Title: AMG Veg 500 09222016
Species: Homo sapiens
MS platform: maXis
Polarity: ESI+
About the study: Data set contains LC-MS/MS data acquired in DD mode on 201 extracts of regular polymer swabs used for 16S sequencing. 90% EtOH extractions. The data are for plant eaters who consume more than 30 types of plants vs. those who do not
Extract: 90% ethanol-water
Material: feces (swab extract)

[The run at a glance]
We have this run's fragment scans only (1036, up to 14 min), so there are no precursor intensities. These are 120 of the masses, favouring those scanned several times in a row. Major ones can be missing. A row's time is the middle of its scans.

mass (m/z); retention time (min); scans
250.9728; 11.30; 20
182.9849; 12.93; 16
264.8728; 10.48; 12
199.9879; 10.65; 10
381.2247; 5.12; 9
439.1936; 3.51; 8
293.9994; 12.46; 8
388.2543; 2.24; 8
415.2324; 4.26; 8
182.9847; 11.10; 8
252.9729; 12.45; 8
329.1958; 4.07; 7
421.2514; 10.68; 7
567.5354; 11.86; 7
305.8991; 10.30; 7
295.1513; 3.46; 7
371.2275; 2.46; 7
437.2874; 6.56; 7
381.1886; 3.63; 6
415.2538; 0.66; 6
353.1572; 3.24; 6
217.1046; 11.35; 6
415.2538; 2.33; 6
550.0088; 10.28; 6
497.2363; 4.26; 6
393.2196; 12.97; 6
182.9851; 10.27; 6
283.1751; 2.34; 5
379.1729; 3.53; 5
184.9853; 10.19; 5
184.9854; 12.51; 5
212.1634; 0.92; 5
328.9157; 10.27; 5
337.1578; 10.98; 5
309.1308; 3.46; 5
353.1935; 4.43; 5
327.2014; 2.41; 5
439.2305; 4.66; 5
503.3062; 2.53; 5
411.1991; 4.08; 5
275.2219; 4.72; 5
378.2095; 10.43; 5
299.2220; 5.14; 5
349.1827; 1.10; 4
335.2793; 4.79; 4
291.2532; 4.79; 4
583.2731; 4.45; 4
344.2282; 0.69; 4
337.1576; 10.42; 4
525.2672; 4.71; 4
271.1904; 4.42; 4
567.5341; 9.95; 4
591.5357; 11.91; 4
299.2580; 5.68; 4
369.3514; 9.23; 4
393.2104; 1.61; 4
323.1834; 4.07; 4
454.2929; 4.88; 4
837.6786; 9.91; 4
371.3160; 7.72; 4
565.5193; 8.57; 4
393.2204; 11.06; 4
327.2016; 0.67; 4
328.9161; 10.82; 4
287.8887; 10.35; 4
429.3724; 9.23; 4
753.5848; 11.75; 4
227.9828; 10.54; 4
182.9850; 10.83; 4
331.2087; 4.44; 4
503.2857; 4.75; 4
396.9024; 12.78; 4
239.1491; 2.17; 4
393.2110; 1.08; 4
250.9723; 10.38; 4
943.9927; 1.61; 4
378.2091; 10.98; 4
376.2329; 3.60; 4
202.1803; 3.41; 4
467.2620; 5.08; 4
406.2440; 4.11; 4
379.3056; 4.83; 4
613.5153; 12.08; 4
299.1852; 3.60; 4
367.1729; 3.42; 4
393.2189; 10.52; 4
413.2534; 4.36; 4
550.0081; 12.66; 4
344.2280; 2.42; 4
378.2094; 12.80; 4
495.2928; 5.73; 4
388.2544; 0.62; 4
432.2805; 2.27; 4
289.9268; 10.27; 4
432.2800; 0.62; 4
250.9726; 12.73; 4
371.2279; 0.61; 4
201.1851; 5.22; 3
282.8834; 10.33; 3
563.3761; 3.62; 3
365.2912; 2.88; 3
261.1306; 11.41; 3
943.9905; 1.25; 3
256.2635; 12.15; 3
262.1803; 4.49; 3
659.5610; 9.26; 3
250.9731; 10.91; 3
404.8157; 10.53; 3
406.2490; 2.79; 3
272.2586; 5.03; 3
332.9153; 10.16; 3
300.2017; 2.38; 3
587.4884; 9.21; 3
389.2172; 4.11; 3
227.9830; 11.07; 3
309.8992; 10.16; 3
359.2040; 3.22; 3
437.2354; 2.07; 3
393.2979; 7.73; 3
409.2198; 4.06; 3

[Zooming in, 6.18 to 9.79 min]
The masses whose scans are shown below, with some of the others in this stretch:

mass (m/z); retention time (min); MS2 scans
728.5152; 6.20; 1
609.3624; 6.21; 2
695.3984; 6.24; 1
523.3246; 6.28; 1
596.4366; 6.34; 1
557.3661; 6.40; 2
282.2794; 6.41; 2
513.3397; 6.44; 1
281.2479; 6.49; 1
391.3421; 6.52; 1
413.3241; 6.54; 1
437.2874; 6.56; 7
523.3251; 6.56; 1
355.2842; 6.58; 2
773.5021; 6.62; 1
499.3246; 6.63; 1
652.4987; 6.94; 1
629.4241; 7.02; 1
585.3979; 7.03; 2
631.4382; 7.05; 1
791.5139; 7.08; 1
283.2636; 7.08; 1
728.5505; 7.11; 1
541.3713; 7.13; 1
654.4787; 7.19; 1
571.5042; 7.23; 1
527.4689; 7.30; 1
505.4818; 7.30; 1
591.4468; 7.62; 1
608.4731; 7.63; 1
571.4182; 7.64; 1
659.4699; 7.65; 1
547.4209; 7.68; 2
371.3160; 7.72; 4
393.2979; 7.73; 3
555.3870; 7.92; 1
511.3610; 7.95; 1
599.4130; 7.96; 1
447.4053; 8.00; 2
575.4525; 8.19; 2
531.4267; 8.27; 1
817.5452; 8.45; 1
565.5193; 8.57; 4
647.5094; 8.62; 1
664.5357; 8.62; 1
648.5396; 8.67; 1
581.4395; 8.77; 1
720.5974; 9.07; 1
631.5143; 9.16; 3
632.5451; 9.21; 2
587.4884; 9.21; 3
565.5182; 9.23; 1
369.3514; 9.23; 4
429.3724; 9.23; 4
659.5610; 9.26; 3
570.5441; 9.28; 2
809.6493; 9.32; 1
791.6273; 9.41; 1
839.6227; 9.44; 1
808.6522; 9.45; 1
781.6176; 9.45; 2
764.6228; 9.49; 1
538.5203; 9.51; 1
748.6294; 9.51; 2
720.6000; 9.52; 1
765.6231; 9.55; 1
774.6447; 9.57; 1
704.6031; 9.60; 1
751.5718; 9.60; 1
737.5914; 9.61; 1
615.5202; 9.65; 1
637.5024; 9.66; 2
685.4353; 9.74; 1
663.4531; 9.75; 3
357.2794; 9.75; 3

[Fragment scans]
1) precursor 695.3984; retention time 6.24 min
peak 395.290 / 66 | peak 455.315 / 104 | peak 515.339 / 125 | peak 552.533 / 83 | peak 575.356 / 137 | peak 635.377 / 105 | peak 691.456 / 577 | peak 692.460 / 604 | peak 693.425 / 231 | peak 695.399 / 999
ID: No formula scored well. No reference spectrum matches.

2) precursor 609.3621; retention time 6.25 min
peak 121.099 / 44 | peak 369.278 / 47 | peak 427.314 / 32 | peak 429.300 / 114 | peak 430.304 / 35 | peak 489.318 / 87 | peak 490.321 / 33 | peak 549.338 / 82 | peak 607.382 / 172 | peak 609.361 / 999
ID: Losses from the precursor: C2H4O2 to 549.338. No formula scored well. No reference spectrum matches.

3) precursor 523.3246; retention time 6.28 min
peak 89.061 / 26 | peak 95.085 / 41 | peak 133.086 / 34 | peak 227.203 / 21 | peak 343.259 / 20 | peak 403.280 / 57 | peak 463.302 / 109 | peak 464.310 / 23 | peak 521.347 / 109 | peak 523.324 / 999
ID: Losses from the precursor: C2H4O2 to 463.302, C6H12O6 to 343.259. Small ions: 95.085 C7H11+. No formula scored well. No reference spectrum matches.

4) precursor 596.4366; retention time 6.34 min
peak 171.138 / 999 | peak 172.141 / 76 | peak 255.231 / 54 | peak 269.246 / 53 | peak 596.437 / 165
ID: Tentatively CCCCCCCC(=O)OCCOCCOCCOCCOCCOCCOCCOC(=O)CCCCCCC (C30H58O10, [M+NH4]+). Confidence 0.50.
Candidates for C30H58O10 [M+NH4]+, with the chance of each: 0.50 CCCCCCCC(=O)OCCOCCOCCOCCOCCOCCOCCOC(=O)CCCCCCC; 0.22 CCCCCCCCCC(=O)OCCOCCOCCOCCOCCOCCOCCOC(=O)CCCCC; 0.04 CCCCCCCC(=O)OCCOCCOCCOCCOCCOCCOCCOC(=O)C(CC)CCCC; 0.24 none of these
Peak assignments: m/z 596.437 precursor; m/z 269.246 C17H33O2+; m/z 255.231 C16H31O2+; m/z 171.138 C10H19O2+

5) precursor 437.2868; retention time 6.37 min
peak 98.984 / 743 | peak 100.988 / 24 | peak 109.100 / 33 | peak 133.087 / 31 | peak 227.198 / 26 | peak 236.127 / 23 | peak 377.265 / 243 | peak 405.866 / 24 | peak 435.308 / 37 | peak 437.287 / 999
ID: Tentative composition C23H42NaO6+. This scan alone may not settle the call. Confidence 0.81.
Peak assignments: m/z 437.287 precursor; m/z 377.265 C21H38NaO4+ (C2H4O2 lost)

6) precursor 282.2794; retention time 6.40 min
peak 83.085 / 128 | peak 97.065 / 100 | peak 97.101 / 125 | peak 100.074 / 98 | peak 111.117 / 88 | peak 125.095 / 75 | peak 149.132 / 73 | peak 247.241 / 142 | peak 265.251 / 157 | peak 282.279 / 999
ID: A weak lead: FA 18:1 amide, C18H35NO, [M+H]+. Confidence 0.50.
Peak assignments: m/z 282.279 precursor; m/z 265.251 C18H33O+ (NH3 lost); m/z 247.241 C18H31+ (H2O + NH3 lost); m/z 149.132 C11H17+; m/z 125.095 C8H13O+ (C10H23N lost); m/z 111.117 C8H15+ (C10H21NO lost); m/z 97.101 C7H13+ (C11H23NO lost); m/z 97.065 C6H9O+ (C12H27N lost); m/z 83.085 C6H11+ (C12H25NO lost)

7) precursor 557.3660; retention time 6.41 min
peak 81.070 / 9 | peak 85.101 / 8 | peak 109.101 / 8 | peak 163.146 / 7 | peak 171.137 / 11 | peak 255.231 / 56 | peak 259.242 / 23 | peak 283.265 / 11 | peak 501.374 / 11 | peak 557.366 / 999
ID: [M+Na]+ of C28H54O9; a weak lead is CCCCCCCCCCCCCCCC(=O)OCCOCCOCCOCCOCCOCC(=O)O or something close to it. This scan alone may not settle the call. Confidence 0.60.
Peak assignments: m/z 557.366 precursor; m/z 501.374 C26H54NaO7+ (C2O2 lost); m/z 255.231 C16H31O2+; m/z 171.137 C10H19O2+; m/z 109.101 C8H13+; m/z 85.101 C6H13+; m/z 81.070 C6H9+

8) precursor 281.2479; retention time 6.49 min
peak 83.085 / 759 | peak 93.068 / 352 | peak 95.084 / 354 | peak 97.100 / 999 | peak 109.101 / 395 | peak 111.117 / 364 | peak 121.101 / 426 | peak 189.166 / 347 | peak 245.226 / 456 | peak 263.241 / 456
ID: A weak lead: FA 18:2, C18H32O2, [M+H]+. Confidence 0.52.
Peak assignments: m/z 245.226 C18H29+ (2 H2O lost); m/z 121.101 C9H13+ (C9H20O2 lost); m/z 111.117 C8H15+ (C10H18O2 lost); m/z 109.101 C8H13+ (C10H20O2 lost); m/z 97.100 C7H13+ (C11H20O2 lost); m/z 83.085 C6H11+ (C12H22O2 lost)

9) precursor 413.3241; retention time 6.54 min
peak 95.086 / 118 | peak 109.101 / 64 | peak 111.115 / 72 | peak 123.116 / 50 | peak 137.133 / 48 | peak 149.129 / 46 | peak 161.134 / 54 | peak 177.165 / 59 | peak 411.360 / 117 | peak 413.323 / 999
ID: Ion formula C22H46NaO5+; adduct and structure open. Another ion of the same compound would help confirm this.

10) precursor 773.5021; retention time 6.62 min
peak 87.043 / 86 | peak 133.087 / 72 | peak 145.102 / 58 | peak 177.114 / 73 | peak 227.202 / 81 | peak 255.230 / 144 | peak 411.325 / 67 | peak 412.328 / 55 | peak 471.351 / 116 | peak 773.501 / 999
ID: No formula scored well. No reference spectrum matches.

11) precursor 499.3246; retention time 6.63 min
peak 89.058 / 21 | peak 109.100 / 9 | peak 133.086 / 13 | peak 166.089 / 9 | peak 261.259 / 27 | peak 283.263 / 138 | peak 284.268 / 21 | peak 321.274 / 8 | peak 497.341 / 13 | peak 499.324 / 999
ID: Small ions: 133.086 C6H13O3+. No formula scored well. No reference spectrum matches.

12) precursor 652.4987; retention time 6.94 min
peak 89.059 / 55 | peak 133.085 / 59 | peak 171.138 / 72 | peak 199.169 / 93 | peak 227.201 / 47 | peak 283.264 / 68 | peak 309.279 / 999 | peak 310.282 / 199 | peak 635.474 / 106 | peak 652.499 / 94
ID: Ion formula C34H70NO10+; adduct and structure open.

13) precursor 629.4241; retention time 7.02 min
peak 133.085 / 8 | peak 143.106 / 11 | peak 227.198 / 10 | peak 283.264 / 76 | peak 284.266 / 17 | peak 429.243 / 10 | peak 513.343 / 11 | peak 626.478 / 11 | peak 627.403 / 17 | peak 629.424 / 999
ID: Small ions: 143.106 C8H15O2+. No formula scored well. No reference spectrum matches.

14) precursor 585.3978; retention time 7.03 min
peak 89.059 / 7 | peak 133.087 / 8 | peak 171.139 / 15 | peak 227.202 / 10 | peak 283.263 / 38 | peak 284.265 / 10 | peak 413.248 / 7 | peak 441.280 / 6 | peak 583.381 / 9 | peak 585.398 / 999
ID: Tentative composition C30H58NaO9+.

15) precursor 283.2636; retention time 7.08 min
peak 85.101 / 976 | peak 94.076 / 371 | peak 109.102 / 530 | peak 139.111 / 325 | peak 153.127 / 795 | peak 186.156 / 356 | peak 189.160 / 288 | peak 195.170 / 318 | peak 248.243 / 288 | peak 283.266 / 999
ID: Small ions: 153.127 C10H17O+, 139.111 C9H15O+, 85.101 C6H13+. No formula scored well. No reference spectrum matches.

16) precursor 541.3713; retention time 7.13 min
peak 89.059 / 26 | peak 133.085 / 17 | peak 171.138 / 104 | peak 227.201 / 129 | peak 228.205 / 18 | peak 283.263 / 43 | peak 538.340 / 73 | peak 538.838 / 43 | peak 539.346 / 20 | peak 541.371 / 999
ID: Ion formula C28H54NaO8+; adduct and structure open. This scan alone may not settle the call.

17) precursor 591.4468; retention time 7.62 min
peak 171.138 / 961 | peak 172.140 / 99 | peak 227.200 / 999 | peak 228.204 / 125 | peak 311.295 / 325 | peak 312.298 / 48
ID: Likely CCCCCCCCCCCC(=O)OCCOCCOCCOCCOCCOCCOC(=O)CCCCCCC or a close isomer (C32H62O9, [M+H]+). Confidence 0.72.
Peak assignments: m/z 227.200 C14H27O2+; m/z 171.138 C10H19O2+

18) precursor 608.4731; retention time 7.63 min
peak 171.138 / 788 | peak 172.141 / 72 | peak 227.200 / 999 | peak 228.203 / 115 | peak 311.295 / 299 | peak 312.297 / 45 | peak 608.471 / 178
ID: Elutes with scan 17, and together they fit one molecule, C32H62O9, as [M+H]+ there and [M+NH4]+ here. [M+NH4]+ of C32H62O9; a weak lead is CCCCCCCCCCCC(=O)OCCOCCOCCOCCOCCOCCOC(=O)CCCCCCC or something close to it. Confidence 0.53.
Candidates for C32H62O9 [M+NH4]+, with the chance of each: 0.43 CCCCCCCCCCCC(=O)OCCOCCOCCOCCOCCOCCOC(=O)CCCCCCC; 0.04 CCCCCCCCCCCC(=O)OCCOCCOCCOCCOCCOCCOC(=O)C(CC)CCCC; 0.53 none of these
Peak assignments: m/z 608.471 precursor; m/z 227.200 C14H27O2+; m/z 171.138 C10H19O2+

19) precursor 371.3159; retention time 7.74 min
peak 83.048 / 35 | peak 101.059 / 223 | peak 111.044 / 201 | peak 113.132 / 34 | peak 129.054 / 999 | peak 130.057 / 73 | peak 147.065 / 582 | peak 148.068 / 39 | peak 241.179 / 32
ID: Level 2: Di(2-ethylhexyl) adipate | C22H42O4 | [M+H]+ | CCCCC(CC)COC(=O)CCCCC(=O)OCC(CC)CCCC.
Peak assignments: m/z 241.179 C14H25O3+ (C8H18O lost); m/z 147.065 C6H11O4+; m/z 129.054 C6H9O3+; m/z 111.044 C6H7O2+; m/z 101.059 C5H9O2+

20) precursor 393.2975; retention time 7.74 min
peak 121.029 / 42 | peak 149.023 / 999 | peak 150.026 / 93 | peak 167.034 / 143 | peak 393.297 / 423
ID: Elutes with scan 19, and together they fit one molecule, C22H42O4, as [M+H]+ there and [M+Na]+ here. That would make the ion C22H42NaO4+.

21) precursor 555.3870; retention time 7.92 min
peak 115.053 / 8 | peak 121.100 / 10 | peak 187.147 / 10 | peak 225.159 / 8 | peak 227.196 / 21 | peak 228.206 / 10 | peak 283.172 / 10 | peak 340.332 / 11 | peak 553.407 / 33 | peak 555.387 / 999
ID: No formula scored well. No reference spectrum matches.

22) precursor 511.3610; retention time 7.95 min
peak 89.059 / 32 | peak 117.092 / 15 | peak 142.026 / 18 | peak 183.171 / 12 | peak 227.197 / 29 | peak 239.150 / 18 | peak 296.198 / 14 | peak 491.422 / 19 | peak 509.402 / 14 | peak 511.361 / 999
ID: Small ions: 89.059 C4H9O2+. No formula scored well. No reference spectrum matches.

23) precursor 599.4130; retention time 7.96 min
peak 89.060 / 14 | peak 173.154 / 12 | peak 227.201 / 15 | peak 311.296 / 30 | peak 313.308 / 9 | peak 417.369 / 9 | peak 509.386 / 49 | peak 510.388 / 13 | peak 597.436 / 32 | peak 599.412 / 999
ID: Small ions: 173.154 C10H21O2+, 89.060 C4H9O2+. No formula scored well. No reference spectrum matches.

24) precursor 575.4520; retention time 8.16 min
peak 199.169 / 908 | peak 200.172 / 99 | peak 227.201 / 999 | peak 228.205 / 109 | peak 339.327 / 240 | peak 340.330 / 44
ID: Tentative composition C32H63O8+.

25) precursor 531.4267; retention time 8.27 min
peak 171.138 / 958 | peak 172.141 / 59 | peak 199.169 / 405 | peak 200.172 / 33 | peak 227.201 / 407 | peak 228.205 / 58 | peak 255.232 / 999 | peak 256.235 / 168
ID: Tentative composition C30H59O7+. Confidence 0.59.
Candidates for C30H58O7 [M+H]+, with the chance of each: 0.48 CCCCCCCCCCCC(=O)OCCOCCOCCOCCOC(=O)CCCCCCCCC; 0.52 none of these
Peak assignments: m/z 255.232 C16H31O2+; m/z 199.169 C12H23O2+; m/z 171.138 C10H19O2+

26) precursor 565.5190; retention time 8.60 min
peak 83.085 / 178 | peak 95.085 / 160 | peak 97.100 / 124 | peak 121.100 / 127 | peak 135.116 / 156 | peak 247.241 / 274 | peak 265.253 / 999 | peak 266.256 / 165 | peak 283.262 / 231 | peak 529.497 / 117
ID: Ion formula C36H69O4+; adduct and structure open. Confidence 1.00.
Peak assignments: m/z 529.497 C36H65O2+ (2 H2O lost); m/z 283.262 C18H35O2+; m/z 247.241 C18H31+; m/z 135.116 C10H15+; m/z 121.100 C9H13+; m/z 97.100 C7H13+; m/z 95.085 C7H11+; m/z 83.085 C6H11+

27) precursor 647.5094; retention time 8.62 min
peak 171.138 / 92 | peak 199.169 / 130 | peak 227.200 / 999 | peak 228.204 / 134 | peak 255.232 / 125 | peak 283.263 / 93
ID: Tentative composition C36H71O9+. Another ion of the same compound would help confirm this. Confidence 0.90.
Peak assignments: m/z 283.263 C18H35O2+; m/z 255.232 C16H31O2+; m/z 227.200 C14H27O2+; m/z 199.169 C12H23O2+; m/z 171.138 C10H19O2+

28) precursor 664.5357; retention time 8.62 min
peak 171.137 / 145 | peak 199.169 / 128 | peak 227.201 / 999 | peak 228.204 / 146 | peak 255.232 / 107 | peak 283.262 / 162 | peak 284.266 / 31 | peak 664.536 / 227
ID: [M+NH4]+ of C36H70O9; a weak lead is CCCCCCCCCCCCCCCC(=O)OCCOCCOCCOCCOCCOCCOC(=O)CCCCCCC or something close to it. Confidence 0.52.
Candidates for C36H70O9 [M+NH4]+, with the chance of each: 0.15 CCCCCCCCCCCCCCCC(=O)OCCOCCOCCOCCOCCOCCOC(=O)CCCCCCC; 0.15 CCCCCCCCCCCC(=O)OCCOCCOCCOCCOCCOCCOC(=O)CCCCCCCCCCC; 0.04 CCCCCCCCCCCCCC(=O)OCCOCCOCCOCCOCCOCCOC(=O)CCCCCCCCC (in silico); 0.66 none of these
Peak assignments: m/z 664.536 precursor; m/z 283.262 C18H35O2+; m/z 255.232 C16H31O2+; m/z 227.201 C14H27O2+; m/z 199.169 C12H23O2+; m/z 171.137 C10H19O2+

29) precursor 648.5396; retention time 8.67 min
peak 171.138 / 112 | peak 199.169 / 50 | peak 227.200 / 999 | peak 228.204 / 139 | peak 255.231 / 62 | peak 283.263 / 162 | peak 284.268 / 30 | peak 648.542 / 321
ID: Candidate ion formulas, none certain: C36H74NO8+ 0.27. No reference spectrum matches.

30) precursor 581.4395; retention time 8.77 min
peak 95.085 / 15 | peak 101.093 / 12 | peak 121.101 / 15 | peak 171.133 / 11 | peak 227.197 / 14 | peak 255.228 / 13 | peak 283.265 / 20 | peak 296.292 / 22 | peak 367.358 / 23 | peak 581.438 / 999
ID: Small ions: 121.101 C9H13+, 95.085 C7H11+. No formula scored well. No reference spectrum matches.

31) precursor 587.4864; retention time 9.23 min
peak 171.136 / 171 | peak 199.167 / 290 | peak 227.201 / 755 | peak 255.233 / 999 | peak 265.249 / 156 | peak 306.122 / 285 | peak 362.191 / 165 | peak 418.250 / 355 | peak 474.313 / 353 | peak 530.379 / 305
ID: Tentative composition C34H67O7+. This scan alone may not settle the call.

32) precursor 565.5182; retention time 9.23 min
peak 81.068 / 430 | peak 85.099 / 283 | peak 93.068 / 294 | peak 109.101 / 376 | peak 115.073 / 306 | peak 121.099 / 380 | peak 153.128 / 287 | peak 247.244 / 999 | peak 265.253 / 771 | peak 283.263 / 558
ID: Tentative composition C36H69O4+. Much of the strong signal is not assigned to this ion.

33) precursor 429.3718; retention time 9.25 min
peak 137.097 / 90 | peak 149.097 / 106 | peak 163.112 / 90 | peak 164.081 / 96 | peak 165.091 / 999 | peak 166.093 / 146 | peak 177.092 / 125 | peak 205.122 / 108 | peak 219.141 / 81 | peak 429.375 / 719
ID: Small ions: 165.091 C10H13O2+. Candidate ion formulas, none certain: C29H49O2+ 0.46. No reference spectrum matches.

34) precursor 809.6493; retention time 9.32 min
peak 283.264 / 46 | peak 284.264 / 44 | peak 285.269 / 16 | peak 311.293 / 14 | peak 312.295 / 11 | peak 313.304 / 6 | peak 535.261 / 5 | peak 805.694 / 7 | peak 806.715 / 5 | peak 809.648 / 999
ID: Tentative composition C46H90NaO9+. Another ion of the same compound would help confirm this.

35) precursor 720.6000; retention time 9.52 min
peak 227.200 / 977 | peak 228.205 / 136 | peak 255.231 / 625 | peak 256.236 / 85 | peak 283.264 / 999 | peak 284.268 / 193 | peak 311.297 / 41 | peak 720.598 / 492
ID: Tentative composition C40H82NO9+. Confidence 0.47.
Peak assignments: m/z 720.598 precursor; m/z 255.231 C16H31O2+; m/z 227.200 C14H27O2+

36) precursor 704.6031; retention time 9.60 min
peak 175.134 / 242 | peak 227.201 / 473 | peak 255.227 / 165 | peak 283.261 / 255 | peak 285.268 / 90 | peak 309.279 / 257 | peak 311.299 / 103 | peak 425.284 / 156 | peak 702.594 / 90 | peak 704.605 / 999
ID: No formula scored well. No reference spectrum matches.

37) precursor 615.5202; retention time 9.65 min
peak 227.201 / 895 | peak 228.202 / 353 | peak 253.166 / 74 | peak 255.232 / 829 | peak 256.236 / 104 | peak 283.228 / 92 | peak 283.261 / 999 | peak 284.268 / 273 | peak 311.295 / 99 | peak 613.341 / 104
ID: No formula scored well. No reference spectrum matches.

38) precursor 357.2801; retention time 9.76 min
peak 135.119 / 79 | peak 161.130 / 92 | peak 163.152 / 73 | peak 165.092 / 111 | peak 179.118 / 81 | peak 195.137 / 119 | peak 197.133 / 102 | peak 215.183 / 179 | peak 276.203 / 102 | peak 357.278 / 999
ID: Tentative composition C24H37O2+. This scan alone may not settle the call.

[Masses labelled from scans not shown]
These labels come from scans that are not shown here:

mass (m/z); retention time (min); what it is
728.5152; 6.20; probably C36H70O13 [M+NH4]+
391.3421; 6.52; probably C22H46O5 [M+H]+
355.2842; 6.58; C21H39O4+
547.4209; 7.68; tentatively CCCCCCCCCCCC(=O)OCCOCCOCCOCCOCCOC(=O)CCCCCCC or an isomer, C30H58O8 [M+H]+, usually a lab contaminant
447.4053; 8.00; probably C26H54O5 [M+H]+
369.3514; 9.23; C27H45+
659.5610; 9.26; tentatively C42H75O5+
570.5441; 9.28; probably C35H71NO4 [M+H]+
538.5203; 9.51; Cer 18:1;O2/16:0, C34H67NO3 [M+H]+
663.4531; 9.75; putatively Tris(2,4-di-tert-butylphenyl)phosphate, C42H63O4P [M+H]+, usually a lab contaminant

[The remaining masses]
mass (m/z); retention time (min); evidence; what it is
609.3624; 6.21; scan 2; unknown
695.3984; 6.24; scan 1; unknown
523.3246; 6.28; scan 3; unknown
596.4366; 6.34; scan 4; tentatively CCCCCCCC(=O)OCCOCCOCCOCCOCCOCCOCCOC(=O)CCCCCCC, C30H58O10 [M+NH4]+, usually a lab contaminant
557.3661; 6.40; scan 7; tentatively CCCCCCCCCCCCCCCC(=O)OCCOCCOCCOCCOCCOCC(=O)O or an isomer, C28H54O9 [M+Na]+, usually a lab contaminant
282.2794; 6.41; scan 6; tentatively FA 18:1 amide, C18H35NO [M+H]+, usually a lab contaminant
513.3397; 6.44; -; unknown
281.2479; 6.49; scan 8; tentatively FA 18:2, C18H32O2 [M+H]+
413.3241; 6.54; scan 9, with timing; probably [M+Na]+ of the molecule that gives 391.3421 (C22H46O5)
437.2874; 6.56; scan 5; tentatively C23H42NaO6+
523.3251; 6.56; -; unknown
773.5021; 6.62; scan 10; unknown
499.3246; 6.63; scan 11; unknown
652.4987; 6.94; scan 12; probably C34H70NO10+
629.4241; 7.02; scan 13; unknown
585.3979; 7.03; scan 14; tentatively C30H58NaO9+
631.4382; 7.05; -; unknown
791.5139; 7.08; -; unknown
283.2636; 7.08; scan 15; unknown
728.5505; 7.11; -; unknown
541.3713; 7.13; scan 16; probably C28H54NaO8+
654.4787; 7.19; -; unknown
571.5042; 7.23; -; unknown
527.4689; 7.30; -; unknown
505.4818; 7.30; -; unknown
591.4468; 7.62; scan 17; likely CCCCCCCCCCCC(=O)OCCOCCOCCOCCOCCOCCOC(=O)CCCCCCC or an isomer, C32H62O9 [M+H]+, usually a lab contaminant
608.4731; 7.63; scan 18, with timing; probably [M+NH4]+ of the molecule that gives 591.4468 (C32H62O9), usually a lab contaminant
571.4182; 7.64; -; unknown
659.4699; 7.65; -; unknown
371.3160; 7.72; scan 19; putatively Di(2-ethylhexyl) adipate, C22H42O4 [M+H]+, usually a lab contaminant
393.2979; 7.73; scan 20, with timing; probably [M+Na]+ of the molecule that gives 371.3160 (putatively Di(2-ethylhexyl) adipate), usually a lab contaminant
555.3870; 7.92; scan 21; unknown
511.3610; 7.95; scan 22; unknown
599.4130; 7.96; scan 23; unknown
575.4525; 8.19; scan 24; tentatively C32H63O8+
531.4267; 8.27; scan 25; tentatively C30H59O7+
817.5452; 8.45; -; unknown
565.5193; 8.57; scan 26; C36H69O4+
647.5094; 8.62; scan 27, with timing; probably [M+H]+ of the molecule that gives 664.5357 (C36H70O9), usually a lab contaminant
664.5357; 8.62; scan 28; tentatively CCCCCCCCCCCCCCCC(=O)OCCOCCOCCOCCOCCOCCOC(=O)CCCCCCC or an isomer, C36H70O9 [M+NH4]+, usually a lab contaminant
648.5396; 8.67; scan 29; unknown
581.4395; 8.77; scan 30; unknown
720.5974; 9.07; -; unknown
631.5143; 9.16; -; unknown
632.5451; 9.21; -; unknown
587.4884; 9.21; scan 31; tentatively C34H67O7+
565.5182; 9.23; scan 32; tentatively C36H69O4+ (the spectrum may be mixed)
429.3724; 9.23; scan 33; unknown
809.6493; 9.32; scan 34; tentatively C46H90NaO9+
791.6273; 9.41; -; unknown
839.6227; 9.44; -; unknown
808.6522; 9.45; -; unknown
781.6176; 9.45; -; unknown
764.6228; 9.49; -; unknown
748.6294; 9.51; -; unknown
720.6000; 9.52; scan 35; tentatively C40H82NO9+
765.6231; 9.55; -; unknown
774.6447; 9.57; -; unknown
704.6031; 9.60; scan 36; unknown
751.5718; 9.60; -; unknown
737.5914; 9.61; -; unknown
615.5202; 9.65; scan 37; unknown
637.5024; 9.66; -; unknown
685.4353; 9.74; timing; probably [M+Na]+ of the molecule that gives 663.4531 (putatively Tris(2,4-di-tert-butylphenyl)phosphate), usually a lab contaminant
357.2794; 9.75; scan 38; tentatively C24H37O2+

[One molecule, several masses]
- At 6.52 min, 2 masses probably come from one molecule, C22H46O5: 391.3421 [M+H]+ and 413.3241 [M+Na]+.
- At 7.62 min, 2 masses probably come from one molecule, likely CCCCCCCCCCCC(=O)OCCOCCOCCOCCOCCOCCOC(=O)CCCCCCC or an isomer (C32H62O9), usually a lab contaminant: 591.4468 [M+H]+ and 608.4731 [M+NH4]+.
- At 7.72 min, 2 masses probably come from one molecule, putatively Di(2-ethylhexyl) adipate (C22H42O4), usually a lab contaminant: 371.3160 [M+H]+ and 393.2979 [M+Na]+.
- At 8.62 min, 2 masses probably come from one molecule, tentatively CCCCCCCCCCCCCCCC(=O)OCCOCCOCCOCCOCCOCCOC(=O)CCCCCCC or an isomer (C36H70O9), usually a lab contaminant: 664.5357 [M+NH4]+ and 647.5094 [M+H]+.
- At 9.75 min, 2 masses probably come from one molecule, putatively Tris(2,4-di-tert-butylphenyl)phosphate (C42H63O4P), usually a lab contaminant: 663.4531 [M+H]+ and 685.4353 [M+Na]+.